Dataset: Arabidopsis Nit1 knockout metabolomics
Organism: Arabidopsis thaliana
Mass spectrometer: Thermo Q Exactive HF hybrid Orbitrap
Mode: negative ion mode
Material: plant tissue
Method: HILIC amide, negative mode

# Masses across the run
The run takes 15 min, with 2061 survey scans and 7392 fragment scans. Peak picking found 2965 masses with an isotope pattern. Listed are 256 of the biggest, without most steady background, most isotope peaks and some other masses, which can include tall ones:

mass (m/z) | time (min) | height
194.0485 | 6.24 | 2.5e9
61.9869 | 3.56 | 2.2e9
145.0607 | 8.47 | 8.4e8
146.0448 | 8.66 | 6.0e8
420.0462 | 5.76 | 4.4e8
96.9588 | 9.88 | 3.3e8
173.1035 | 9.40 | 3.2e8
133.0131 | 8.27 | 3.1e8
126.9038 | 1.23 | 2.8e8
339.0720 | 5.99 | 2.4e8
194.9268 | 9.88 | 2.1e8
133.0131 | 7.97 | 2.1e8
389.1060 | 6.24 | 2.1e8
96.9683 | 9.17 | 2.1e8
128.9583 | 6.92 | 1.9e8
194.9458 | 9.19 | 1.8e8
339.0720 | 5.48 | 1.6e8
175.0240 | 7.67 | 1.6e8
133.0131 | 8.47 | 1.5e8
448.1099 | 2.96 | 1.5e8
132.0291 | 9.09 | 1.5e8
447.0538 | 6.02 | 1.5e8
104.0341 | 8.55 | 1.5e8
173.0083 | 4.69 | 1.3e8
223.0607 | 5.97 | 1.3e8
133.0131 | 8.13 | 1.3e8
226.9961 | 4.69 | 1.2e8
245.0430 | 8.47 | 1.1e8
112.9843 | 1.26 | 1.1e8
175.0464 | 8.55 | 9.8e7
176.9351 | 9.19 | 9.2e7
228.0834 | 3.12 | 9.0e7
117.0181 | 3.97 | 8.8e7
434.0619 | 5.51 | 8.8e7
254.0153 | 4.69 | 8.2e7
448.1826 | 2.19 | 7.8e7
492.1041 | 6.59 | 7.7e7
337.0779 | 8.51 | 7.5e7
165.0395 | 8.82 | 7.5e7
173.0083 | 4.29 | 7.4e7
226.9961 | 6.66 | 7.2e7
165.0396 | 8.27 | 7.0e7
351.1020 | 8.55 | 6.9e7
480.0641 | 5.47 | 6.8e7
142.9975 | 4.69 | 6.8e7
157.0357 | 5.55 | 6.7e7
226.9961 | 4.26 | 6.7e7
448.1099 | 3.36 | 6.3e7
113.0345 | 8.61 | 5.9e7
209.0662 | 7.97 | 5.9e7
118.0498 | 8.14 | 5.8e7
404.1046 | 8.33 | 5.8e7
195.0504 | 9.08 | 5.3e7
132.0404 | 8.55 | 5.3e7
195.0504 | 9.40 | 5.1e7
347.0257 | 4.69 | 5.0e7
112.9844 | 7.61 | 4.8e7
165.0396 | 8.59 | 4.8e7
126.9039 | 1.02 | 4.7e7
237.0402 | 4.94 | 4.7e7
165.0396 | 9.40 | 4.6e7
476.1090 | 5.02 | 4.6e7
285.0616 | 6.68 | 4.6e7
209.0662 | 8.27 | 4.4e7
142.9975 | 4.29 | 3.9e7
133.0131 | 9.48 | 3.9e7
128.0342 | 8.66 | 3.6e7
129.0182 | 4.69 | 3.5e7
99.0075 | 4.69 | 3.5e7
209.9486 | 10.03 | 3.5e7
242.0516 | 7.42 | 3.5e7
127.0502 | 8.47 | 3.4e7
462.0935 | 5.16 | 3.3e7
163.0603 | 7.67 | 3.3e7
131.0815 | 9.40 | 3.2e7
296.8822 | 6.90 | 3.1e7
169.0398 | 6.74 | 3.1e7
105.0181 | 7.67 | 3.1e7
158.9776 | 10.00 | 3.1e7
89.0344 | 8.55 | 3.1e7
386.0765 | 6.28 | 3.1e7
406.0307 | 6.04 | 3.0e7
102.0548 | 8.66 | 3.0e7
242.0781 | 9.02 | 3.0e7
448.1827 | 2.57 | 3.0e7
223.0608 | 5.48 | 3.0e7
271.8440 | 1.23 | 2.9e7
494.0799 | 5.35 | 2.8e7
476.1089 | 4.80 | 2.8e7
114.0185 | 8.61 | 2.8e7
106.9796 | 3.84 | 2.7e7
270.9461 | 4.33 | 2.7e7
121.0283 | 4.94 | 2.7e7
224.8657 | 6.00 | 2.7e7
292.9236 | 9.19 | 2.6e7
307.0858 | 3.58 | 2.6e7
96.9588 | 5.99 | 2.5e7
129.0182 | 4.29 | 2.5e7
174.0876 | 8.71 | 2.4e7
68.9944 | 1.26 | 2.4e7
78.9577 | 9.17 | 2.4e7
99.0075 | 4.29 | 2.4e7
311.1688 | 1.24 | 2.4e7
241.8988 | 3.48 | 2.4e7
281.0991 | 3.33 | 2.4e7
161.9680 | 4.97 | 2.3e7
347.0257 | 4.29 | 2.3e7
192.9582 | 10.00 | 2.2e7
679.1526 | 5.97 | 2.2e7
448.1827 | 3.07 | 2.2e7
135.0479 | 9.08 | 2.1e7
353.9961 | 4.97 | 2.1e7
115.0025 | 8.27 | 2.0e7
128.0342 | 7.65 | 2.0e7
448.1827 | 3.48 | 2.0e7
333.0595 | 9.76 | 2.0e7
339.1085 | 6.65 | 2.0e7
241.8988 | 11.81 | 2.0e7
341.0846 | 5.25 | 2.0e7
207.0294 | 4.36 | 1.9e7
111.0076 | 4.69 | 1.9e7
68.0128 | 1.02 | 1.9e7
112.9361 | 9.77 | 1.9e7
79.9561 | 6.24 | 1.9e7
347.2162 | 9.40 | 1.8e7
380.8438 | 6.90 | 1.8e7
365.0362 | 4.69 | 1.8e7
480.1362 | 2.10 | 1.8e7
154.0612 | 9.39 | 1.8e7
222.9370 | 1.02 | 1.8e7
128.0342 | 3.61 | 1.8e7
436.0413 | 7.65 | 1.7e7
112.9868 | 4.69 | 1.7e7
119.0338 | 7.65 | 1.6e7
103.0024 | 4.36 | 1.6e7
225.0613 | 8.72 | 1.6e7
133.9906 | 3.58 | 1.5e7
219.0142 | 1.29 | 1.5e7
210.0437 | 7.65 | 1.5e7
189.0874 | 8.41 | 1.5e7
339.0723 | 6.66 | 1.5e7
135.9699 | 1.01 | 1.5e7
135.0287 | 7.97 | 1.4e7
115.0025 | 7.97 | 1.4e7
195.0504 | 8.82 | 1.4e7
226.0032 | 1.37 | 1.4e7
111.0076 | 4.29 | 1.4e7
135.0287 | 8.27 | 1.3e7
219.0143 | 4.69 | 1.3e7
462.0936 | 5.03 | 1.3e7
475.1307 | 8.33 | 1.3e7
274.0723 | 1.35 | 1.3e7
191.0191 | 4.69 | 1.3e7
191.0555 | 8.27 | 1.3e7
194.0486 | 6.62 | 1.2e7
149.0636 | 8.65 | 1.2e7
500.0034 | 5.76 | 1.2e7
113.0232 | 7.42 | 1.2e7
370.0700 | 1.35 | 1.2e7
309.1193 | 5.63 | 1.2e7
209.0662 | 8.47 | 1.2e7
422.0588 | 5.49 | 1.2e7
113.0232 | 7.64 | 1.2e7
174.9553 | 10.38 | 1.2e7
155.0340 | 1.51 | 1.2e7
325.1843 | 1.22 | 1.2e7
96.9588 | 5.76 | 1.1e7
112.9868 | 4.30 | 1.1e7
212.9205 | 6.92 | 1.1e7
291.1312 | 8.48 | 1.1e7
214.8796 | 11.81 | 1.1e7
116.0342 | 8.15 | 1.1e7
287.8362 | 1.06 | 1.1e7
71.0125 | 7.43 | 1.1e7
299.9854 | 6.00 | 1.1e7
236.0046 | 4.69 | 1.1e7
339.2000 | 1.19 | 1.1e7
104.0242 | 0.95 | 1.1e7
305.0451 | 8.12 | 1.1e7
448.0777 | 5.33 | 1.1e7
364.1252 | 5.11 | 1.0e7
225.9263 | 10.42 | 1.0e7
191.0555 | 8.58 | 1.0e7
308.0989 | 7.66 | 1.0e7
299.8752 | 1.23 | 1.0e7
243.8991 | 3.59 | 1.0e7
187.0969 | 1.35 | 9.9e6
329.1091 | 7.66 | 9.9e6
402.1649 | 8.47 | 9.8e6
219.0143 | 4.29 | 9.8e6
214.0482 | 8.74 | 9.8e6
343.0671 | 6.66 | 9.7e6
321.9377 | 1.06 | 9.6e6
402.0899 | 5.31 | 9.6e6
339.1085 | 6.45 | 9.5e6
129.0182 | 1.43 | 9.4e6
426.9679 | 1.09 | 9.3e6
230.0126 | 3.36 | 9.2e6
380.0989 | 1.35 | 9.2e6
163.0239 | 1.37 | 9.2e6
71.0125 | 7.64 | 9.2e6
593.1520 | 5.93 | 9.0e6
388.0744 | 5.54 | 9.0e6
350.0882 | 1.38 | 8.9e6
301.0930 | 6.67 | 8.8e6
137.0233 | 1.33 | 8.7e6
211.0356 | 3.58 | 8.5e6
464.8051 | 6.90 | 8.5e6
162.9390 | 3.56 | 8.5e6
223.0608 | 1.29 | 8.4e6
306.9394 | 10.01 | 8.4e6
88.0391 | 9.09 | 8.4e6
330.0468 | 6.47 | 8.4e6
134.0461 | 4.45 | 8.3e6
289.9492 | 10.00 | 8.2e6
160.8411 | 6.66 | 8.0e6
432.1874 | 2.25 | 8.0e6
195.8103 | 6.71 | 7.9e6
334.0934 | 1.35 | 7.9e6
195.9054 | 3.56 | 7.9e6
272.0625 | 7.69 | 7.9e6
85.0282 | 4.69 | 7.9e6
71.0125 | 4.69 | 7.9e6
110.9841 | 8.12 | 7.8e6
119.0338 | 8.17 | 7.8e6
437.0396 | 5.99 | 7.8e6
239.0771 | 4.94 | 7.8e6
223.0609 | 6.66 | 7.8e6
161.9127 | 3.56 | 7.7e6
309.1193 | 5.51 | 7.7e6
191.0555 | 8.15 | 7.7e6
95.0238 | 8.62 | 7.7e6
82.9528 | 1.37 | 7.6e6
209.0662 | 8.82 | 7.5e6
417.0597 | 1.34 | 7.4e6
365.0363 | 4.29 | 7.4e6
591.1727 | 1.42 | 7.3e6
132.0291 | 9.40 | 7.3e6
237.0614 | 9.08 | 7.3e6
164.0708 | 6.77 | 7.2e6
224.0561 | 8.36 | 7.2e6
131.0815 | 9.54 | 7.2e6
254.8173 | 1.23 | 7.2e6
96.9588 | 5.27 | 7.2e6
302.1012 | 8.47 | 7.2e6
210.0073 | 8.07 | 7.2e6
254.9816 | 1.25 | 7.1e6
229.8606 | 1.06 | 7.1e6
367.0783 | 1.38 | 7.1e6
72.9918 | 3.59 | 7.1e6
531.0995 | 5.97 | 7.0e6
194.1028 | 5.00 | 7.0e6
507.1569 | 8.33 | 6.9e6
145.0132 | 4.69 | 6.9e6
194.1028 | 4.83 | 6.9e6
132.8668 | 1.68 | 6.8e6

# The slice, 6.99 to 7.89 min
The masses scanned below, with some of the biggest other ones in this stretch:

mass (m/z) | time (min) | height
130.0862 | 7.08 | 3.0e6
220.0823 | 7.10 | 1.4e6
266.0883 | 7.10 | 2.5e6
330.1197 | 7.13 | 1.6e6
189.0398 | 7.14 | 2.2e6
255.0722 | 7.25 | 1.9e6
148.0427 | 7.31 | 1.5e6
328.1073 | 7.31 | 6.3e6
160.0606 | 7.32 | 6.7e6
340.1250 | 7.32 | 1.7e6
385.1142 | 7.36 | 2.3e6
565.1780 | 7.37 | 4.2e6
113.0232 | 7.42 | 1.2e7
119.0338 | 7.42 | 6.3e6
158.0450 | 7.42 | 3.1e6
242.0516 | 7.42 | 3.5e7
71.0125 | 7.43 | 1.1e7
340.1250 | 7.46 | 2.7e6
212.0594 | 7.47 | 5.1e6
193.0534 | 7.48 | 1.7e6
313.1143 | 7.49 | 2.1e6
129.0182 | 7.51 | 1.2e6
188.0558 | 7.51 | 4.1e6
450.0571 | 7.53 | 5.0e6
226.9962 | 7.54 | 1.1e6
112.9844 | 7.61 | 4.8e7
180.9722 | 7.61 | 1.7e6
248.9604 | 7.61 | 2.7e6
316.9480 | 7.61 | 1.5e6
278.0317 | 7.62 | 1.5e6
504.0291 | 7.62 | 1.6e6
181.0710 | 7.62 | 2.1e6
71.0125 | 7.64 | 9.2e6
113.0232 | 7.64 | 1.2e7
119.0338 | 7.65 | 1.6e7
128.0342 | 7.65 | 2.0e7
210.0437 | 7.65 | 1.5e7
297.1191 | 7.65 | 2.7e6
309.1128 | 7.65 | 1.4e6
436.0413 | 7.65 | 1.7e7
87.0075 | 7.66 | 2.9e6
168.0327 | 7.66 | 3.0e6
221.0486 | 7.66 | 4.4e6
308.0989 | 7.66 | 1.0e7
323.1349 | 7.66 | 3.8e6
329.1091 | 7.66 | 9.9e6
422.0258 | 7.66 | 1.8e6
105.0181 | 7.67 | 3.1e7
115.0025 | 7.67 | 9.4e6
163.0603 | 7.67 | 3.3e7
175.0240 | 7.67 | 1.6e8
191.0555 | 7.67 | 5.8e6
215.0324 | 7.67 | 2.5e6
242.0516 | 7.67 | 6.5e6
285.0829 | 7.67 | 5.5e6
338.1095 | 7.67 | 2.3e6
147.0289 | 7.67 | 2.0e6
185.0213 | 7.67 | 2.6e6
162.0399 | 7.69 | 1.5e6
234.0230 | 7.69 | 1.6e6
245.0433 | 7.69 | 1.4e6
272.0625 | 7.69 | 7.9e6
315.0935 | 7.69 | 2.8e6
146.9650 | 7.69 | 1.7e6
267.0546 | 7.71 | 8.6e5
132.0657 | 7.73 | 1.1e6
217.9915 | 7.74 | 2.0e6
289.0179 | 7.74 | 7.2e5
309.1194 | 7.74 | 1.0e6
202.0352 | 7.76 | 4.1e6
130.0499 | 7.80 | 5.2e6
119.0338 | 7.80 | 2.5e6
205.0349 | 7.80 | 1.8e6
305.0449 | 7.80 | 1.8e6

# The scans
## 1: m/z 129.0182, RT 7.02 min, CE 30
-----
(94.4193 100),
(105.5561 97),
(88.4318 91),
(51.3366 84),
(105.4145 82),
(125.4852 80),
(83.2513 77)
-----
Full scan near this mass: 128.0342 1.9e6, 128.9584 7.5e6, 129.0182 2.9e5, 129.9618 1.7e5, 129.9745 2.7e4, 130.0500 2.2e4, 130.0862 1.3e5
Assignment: Ion formula C5H5O4-; adduct and structure open. This scan alone may not settle the call. Some main peaks are unassigned, so the spectrum may be mixed. The spectrum may be mixed.

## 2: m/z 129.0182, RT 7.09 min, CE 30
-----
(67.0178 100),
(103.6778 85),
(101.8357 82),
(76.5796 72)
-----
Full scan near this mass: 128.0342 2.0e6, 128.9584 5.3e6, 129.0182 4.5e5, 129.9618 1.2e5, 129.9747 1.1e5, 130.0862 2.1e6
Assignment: Ion formula C5H5O4-; adduct and structure open. This scan alone may not settle the call. Some main peaks are unassigned, so the spectrum may be mixed. The spectrum may be mixed.

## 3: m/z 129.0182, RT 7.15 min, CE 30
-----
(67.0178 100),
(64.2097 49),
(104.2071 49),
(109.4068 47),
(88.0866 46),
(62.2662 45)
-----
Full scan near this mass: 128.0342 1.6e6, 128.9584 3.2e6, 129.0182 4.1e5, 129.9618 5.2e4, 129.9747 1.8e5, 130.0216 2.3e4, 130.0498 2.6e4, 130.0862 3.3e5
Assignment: Ion formula C5H5O4-; adduct and structure open. This scan alone may not settle the call. Some main peaks are unassigned, so the spectrum may be mixed. The spectrum may be mixed.

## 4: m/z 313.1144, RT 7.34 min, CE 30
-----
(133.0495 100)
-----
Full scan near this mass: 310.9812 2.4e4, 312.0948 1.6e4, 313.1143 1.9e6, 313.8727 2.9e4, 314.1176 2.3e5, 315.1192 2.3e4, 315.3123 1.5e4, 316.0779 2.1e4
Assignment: Tentative composition C11H21O10-.
Peaks:
  133.0495 C5H9O4- (loss of C6H12O6)

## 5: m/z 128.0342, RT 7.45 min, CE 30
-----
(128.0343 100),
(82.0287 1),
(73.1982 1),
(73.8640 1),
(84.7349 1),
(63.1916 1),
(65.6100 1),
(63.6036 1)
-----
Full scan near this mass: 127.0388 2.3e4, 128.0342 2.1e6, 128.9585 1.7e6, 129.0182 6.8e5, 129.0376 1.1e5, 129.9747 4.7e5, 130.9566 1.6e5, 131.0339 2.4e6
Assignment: Ion formula C5H6NO3-; adduct and structure open. This scan alone may not settle the call.

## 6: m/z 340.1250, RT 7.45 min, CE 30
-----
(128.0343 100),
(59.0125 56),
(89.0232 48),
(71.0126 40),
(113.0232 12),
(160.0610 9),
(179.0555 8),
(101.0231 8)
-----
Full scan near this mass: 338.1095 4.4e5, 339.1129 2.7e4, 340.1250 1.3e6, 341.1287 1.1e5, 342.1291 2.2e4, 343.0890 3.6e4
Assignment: Ion C12H22NO10-, likely [M-H]- of C12H23NO10; structure open.
Peaks:
  179.0555 C6H11O6- (loss of C6H11NO4)
  160.0610 C6H10NO4- (loss of C6H12O6)
  128.0343 C5H6NO3-
  113.0232 C5H5O3-
  101.0231 C4H5O3-
  89.0232 C3H5O3-
  71.0126 C3H3O2-
  59.0125 C2H3O2-
Structure candidates for C12H23NO10 [M-H]-, most likely first:
  Trehalosamine, NC1C(OC2OC(CO)C(O)C(O)C2O)OC(CO)C(O)C1O (6%)
  NC(C=O)C(OC1OC(CO)C(O)C(O)C1O)C(O)C(O)CO (5%)
  none of these (89%)

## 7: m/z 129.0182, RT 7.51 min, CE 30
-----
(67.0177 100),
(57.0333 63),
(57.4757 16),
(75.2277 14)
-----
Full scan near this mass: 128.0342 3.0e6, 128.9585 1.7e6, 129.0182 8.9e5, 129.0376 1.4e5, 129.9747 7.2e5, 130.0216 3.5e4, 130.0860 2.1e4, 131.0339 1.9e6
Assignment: Ion formula C5H5O4-; adduct and structure open. May be an in-source fragment. The spectrum may be mixed.
Peaks:
  67.0177 C4H3O- (loss of CH2O3)
  57.0333 C3H5O- (loss of C2O3)

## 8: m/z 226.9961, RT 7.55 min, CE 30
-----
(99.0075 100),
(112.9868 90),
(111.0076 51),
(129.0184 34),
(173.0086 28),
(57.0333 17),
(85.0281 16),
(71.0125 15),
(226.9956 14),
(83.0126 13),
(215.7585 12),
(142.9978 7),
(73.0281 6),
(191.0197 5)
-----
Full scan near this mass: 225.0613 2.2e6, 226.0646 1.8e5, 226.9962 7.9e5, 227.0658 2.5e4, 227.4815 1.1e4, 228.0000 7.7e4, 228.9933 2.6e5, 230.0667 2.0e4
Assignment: Ion C6H8ClO7-, likely [M-H]- of C6H9ClO7; structure open.
Peaks:
  226.9956 C6H8ClO7- precursor
  173.0086 C6H5O6-
  142.9978 C5H3O5-
  129.0184 C5H5O4- (loss of CH3ClO3)
  112.9868 C4HO4-
  111.0076 C5H3O3-
  99.0075 C4H3O3- (loss of C2H5ClO4)
  85.0281 C4H5O2- (loss of C2H3ClO5)
  83.0126 C4H3O2- (loss of C2H5ClO5)
  73.0281 C3H5O2- (loss of C3H3ClO5)
  71.0125 C3H3O2- (loss of C3H5ClO5)
  57.0333 C3H5O- (loss of C3H3ClO6)
Structure candidates, most likely first:
  O=C1OC(C(O)CO)C2(O)OC12O as [M+Cl]- (8%)
  5-[(1S)-1,2-dihydroxyethyl]-4-hydroperoxyoxolane-2,3-dione, O=C1OC(C(O)CO)C(OO)C1=O as [M+Cl]- (7%)
  5-[(1S)-1,2-dihydroxyethyl]-3,3-dihydroxyoxolane-2,4-dione, O=C1OC(C(O)CO)C(=O)C1(O)O as [M+Cl]- (6%)
  O=C(O)C(O)C(O)C(Cl)C(O)C(=O)O as [M-H]- (in silico) (4%)
  none of these (75%)

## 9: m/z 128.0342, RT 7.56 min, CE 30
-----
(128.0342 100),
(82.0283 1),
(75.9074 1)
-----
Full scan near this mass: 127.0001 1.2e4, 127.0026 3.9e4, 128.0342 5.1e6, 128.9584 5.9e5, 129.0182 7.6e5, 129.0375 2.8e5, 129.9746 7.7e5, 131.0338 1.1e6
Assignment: Tentative composition C5H6NO3-. This scan alone may not settle the call.
Peaks:
  128.0342 C5H6NO3- precursor
  82.0283 C4H4NO- (loss of CH2O2)

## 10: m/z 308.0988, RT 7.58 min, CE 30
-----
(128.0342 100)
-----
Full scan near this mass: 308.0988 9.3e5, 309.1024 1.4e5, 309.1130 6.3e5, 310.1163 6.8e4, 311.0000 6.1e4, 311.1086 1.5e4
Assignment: Ion C11H18NO9-, likely [M-H]- of C11H19NO9; structure open. This scan alone may not settle the call.
Peaks:
  128.0342 C5H6NO3- (loss of C6H12O6)
Structure candidates for C11H19NO9 [M-H]-, most likely first:
  NC(CCC(=O)OC1OC(CO)C(O)C(O)C1O)C(=O)O (34%)
  none of these (66%)

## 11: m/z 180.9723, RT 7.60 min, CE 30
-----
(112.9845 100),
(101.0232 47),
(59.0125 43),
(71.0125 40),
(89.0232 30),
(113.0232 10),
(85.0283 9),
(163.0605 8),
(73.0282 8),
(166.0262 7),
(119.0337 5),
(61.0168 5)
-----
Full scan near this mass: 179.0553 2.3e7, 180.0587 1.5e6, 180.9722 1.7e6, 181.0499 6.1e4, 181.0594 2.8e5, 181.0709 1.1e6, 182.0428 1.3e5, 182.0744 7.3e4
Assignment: Tentative composition C3HF3NaO4-. Another ion of the same compound would help confirm this.

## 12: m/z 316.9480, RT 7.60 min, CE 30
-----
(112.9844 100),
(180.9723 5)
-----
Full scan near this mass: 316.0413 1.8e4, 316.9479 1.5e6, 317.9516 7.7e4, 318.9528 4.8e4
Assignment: Likely salt cluster ion: C5HO6F6Na2-. This scan alone may not settle the call.

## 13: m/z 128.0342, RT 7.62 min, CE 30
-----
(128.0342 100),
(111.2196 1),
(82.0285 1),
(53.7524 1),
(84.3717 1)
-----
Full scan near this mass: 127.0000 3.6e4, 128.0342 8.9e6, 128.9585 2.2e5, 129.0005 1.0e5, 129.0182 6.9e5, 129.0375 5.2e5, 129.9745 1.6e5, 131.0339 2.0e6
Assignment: Comes out with scan 10, which has this ion among its fragments, so it may be a piece formed before the scan. From this scan alone: Ion formula C5H6NO3-; adduct and structure open. This scan alone may not settle the call.

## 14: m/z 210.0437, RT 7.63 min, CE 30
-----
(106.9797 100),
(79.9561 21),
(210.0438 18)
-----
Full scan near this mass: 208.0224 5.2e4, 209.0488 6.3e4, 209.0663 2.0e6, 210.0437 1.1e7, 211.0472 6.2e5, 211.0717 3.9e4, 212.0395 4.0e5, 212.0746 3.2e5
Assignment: Ion C6H12NO5S-, likely [M-H]- of C6H13NO5S; structure open.
Peaks:
  210.0438 C6H12NO5S- precursor
  106.9797 C2H3O3S- (loss of C4H9NO2)
Structure candidates for C6H13NO5S [M-H]-, most likely first:
  O=S(=O)(O)CC[N+]1([O-])CCOCC1 (in silico) (12%)
  CCON(CCS(=O)(=O)O)C(C)=O (in silico) (3%)
  none of these (85%)

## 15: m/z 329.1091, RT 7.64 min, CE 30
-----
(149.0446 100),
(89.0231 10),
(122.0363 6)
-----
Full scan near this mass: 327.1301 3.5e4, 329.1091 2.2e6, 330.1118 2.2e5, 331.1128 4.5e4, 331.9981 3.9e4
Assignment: Mass differences fit C6H12O6 to 149.0446. Fragments with one fitting formula: 89.0231 C3H5O3-. Ranked ion formulas (unconfirmed): C12H17N4O7- 0.10. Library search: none.

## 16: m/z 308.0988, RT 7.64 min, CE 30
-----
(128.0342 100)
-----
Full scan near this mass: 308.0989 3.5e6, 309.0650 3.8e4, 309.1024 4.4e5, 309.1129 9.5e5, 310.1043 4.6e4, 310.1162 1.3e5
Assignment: Ion C11H18NO9-, likely [M-H]- of C11H19NO9; structure open. This scan alone may not settle the call.
Peaks:
  128.0342 C5H6NO3- (loss of C6H12O6)
Structure candidates for C11H19NO9 [M-H]-, most likely first:
  NC(CCC(=O)OC1OC(CO)C(O)C(O)C1O)C(=O)O (34%)
  none of these (66%)

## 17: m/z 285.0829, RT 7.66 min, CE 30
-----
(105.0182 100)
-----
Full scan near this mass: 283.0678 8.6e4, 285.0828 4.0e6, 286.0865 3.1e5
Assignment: [M-H]- of C9H18O10; best candidate, uncertain: O=C(OC(O)C(O)C(O)C(O)C(O)CO)C(O)CO.
Peaks:
  105.0182 C3H5O4- (loss of C6H12O6)
Structure candidates for C9H18O10 [M-H]-, most likely first:
  O=C(OC(O)C(O)C(O)C(O)C(O)CO)C(O)CO (69%)
  3-(1,2,3,4,5,6-hexahydroxyhexoxy)-2-hydroxypropanoic acid, O=C(O)C(O)COC(O)C(O)C(O)C(O)C(O)CO (5%)
  none of these (26%)

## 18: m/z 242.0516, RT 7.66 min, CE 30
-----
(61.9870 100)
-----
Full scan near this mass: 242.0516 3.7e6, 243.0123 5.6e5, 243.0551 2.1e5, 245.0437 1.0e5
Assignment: Tentative composition C6H12NO9-.

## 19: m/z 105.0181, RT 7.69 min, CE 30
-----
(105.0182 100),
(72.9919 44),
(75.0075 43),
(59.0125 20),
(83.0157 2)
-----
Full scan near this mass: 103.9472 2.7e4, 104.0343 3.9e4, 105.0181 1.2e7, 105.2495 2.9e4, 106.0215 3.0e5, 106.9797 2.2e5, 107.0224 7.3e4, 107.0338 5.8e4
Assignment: Tentative composition C3H5O4-.
Peaks:
  105.0182 C3H5O4- precursor
  75.0075 C2H3O3- (loss of CH2O)
  72.9919 C2HO3- (loss of CH4O)
  59.0125 C2H3O2- (loss of CH2O2)

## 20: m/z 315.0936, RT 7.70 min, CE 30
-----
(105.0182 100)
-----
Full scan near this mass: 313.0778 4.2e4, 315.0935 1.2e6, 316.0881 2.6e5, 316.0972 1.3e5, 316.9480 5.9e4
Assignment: Tentative composition C10H19O11-. This scan alone may not settle the call.
Peaks:
  105.0182 C3H5O4-

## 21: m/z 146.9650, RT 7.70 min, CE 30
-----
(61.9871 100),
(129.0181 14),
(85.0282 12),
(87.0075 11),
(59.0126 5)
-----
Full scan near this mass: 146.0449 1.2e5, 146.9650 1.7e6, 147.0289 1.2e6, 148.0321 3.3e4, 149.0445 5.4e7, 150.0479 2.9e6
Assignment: Reads as inorganic or metal-containing ion. This scan alone may not settle the call.

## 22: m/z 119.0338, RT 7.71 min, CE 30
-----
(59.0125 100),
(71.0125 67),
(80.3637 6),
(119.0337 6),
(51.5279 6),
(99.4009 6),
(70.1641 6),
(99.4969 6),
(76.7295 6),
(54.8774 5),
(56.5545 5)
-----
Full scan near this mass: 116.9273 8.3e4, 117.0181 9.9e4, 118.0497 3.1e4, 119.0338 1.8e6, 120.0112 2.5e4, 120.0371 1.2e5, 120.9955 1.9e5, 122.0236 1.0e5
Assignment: Ion formula C4H7O4-; adduct and structure open.
Peaks:
  119.0337 C4H7O4- precursor
  71.0125 C3H3O2- (loss of CH4O2)
  59.0125 C2H3O2- (loss of C2H4O2)

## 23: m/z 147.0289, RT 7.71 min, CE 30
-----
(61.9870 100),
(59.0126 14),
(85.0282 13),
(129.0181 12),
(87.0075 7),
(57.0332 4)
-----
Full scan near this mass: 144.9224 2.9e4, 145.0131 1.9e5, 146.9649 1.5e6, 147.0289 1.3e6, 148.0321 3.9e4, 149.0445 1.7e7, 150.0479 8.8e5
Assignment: Ion formula C5H7O5-; adduct and structure open. Some main peaks are unassigned, so the spectrum may be mixed. The spectrum may be mixed.

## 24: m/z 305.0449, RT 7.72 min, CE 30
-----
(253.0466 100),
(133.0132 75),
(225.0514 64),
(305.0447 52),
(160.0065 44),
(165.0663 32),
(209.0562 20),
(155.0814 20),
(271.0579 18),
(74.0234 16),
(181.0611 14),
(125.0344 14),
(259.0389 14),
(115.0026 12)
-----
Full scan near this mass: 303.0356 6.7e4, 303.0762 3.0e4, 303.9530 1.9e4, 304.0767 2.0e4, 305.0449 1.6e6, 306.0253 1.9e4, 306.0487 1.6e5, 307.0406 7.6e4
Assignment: Tentative composition C10H13N2O7S-.
Peaks:
  305.0447 C10H13N2O7S- precursor
  259.0389 C9H11N2O5S- (loss of CH2O2)
  209.0562 C9H9N2O4- (loss of CH4O3S)
  181.0611 C8H9N2O3- (loss of C2H4O4S)
  165.0663 C8H9N2O2- (loss of C2H4O5S)
  160.0065 C5H6NO3S- (loss of C5H7NO4)
  155.0814 C7H11N2O2- (loss of C3H2O5S)
  133.0132 C4H5O5- (loss of C6H8N2O2S)
  125.0344 C5H5N2O2- (loss of C5H8O5S)
  115.0026 C4H3O4- (loss of C6H10N2O3S)
  74.0234 C2H4NO2-

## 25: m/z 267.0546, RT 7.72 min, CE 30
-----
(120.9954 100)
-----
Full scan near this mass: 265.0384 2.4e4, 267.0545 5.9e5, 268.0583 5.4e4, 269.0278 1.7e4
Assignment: Tentative composition C9H15O7S-. This scan alone may not settle the call.
Peaks:
  120.9954 C3H5O3S- (loss of C6H10O4)

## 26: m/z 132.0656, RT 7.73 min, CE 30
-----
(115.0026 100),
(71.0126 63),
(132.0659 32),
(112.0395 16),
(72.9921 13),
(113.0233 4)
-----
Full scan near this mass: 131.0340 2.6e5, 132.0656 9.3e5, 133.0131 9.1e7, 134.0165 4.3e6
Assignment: Tentative composition C5H10NO3-.

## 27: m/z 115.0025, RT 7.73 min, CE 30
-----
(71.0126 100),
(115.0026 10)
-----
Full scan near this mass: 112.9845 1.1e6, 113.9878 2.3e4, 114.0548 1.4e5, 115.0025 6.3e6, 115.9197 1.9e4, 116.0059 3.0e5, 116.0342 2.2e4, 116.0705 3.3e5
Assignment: Ion C4H3O4-, likely [M-H]- of C4H4O4; structure open. This scan alone may not settle the call.
Peaks:
  115.0026 C4H3O4- precursor
  71.0126 C3H3O2- (loss of CO2)
Structure candidates for C4H4O4 [M-H]-, most likely first:
  Fumaric acid, O=C(O)C=CC(=O)O (33%)
  2-oxooxetane-3-carboxylic acid, O=C(O)C1COC1=O (5%)
  3-hydroxy-4-oxobut-2-enoic acid, O=CC(O)=CC(=O)O (3%)
  none of these (59%)

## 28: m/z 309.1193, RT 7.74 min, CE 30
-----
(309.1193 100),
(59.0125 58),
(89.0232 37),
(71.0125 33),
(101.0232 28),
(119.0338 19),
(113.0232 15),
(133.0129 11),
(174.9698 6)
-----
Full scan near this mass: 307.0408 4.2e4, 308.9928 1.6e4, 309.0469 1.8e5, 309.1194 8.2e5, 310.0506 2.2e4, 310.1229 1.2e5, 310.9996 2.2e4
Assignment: Ranked ion formulas (unconfirmed): C12H21O9- 0.60; C13H17N4O5- 0.34. If C12H21O9-: assigned ions: 133.0129 C4H5O5-, 119.0338 C4H7O4-, 113.0232 C5H5O3-, 101.0232 C4H5O3-, 89.0232 C3H5O3-, 71.0125 C3H3O2-, 59.0125 C2H3O2-. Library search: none.

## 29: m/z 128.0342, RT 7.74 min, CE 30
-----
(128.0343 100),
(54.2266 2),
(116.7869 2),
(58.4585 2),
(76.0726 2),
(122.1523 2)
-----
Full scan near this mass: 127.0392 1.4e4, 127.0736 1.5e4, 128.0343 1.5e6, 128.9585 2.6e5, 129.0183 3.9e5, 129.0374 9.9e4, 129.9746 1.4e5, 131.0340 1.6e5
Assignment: Appears at about the same time as scan 10, which has this ion among its fragments, so it may be a piece formed before the scan. Without that clue: Ion formula C5H6NO3-; adduct and structure open. This scan alone may not settle the call.

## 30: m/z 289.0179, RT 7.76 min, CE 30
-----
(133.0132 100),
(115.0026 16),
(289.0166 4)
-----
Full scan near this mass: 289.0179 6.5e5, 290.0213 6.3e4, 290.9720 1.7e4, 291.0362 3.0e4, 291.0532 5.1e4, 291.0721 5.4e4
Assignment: Tentative composition C10H9O10-.
Peaks:
  289.0166 C10H9O10- precursor
  133.0132 C4H5O5- (loss of C6H4O5)
  115.0026 C4H3O4- (loss of C6H6O6)
Structure candidates for C10H10O10 [M-H]-, most likely first:
  O=CCC1(O)CC(=O)OC(C(=O)O)CC(=O)OOC1=O (10%)
  1,4,7,10,13-pentaoxacyclopentadecane-2,5,8,11,14-pentone, O=C1COC(=O)COC(=O)COC(=O)COC(=O)CO1 (4%)
  none of these (86%)

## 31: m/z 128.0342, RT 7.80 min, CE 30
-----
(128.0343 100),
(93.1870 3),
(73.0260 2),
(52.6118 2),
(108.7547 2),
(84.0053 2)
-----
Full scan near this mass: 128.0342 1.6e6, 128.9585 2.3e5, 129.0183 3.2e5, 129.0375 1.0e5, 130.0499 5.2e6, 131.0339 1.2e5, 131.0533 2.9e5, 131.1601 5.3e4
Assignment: This mass peaks at the same time as that of scan 10, whose fragments include this mass, so it may be a piece formed before the scan. Without that clue: Ion formula C5H6NO3-; adduct and structure open. This scan alone may not settle the call.

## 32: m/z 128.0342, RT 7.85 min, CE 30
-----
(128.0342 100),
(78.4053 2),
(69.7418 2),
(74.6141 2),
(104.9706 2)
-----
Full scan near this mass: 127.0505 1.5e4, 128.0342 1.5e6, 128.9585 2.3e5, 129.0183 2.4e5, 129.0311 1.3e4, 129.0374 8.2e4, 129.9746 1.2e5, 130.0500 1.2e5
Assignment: This mass peaks at the same time as that of scan 10, whose fragments include this mass, so it may be a piece broken off in the ion source. From this scan alone: Tentative composition C5H6NO3-. This scan alone may not settle the call.

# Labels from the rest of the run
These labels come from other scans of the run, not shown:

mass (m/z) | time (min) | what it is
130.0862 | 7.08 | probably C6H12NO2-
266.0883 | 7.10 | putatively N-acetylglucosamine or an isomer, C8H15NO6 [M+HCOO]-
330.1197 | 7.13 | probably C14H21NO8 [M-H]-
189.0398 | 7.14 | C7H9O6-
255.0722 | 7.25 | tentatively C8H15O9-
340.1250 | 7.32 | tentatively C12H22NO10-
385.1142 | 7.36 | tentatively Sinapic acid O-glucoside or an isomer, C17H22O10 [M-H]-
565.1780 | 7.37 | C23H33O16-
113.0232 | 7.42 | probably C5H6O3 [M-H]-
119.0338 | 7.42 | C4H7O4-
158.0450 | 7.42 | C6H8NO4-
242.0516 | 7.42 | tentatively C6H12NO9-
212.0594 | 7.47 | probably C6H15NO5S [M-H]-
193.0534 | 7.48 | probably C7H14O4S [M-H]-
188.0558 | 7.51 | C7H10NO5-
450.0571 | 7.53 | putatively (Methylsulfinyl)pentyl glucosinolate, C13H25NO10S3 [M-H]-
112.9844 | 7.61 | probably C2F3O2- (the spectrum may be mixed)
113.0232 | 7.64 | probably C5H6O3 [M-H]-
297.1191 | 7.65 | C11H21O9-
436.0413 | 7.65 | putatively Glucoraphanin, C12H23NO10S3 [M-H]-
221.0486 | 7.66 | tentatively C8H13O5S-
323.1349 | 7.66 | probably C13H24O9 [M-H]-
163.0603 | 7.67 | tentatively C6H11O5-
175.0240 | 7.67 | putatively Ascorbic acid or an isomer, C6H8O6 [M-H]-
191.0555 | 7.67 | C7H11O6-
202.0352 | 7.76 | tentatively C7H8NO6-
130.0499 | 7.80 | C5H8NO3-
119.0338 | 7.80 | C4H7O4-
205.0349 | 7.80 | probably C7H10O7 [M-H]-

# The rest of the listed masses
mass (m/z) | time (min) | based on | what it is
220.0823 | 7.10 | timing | probably [M-H]- of the molecule that gives 266.0883 (putatively N-acetylglucosamine or an isomer)
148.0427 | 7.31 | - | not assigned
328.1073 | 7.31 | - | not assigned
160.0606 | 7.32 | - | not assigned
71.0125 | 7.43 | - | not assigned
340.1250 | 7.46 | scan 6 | probably C12H23NO10 [M-H]-
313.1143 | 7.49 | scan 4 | tentatively C11H21O10-
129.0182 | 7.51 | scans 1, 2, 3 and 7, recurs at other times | probably C5H5O4- (the spectrum may be mixed) (perhaps background, or a peak's tail)
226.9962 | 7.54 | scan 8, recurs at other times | probably C6H9ClO7 [M-H]- (perhaps background, or a peak's tail)
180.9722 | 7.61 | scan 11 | tentatively C3HF3NaO4-
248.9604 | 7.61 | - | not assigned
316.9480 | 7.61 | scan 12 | probably a salt cluster ion
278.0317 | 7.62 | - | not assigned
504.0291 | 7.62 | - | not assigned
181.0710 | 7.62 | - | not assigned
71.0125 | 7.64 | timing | probably an in-source fragment of the molecule that gives 119.0338 (C4H7O4-)
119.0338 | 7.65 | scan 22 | C4H7O4-
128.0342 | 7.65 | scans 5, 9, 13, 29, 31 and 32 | probably C5H6NO3-
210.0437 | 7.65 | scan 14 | probably C6H13NO5S [M-H]-
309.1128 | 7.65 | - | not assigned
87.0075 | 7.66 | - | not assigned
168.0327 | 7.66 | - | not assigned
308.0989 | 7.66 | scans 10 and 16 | probably C11H19NO9 [M-H]-
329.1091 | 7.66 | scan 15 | not assigned
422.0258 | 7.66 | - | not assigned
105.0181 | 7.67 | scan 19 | tentatively C3H5O4-
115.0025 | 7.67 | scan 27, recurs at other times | probably C4H4O4 [M-H]- (perhaps background, or a peak's tail)
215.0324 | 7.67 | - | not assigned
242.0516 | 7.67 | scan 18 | tentatively C6H12NO9-
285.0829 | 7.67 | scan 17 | tentatively O=C(OC(O)C(O)C(O)C(O)C(O)CO)C(O)CO, C9H18O10 [M-H]-
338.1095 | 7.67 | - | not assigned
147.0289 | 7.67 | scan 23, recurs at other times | probably C5H7O5- (the spectrum may be mixed) (perhaps background, or a peak's tail)
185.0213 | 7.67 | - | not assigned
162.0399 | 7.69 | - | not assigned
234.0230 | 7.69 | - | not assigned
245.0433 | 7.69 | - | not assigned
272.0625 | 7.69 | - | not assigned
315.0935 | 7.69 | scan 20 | tentatively C10H19O11-
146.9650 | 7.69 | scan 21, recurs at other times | probably an inorganic or metal-containing ion (perhaps background, or a peak's tail)
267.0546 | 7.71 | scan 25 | tentatively C9H15O7S-
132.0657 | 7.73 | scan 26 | tentatively C5H10NO3-
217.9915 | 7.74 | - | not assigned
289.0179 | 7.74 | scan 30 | tentatively C10H9O10-
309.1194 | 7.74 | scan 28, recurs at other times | not assigned (perhaps background, or a peak's tail)
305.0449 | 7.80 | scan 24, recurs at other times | tentatively C10H13N2O7S- (perhaps background, or a peak's tail)

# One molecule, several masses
- At 7.10 min, 2 masses probably come from one molecule, putatively N-acetylglucosamine or an isomer (C8H15NO6): 266.0883 [M+HCOO]- and 220.0823 [M-H]-.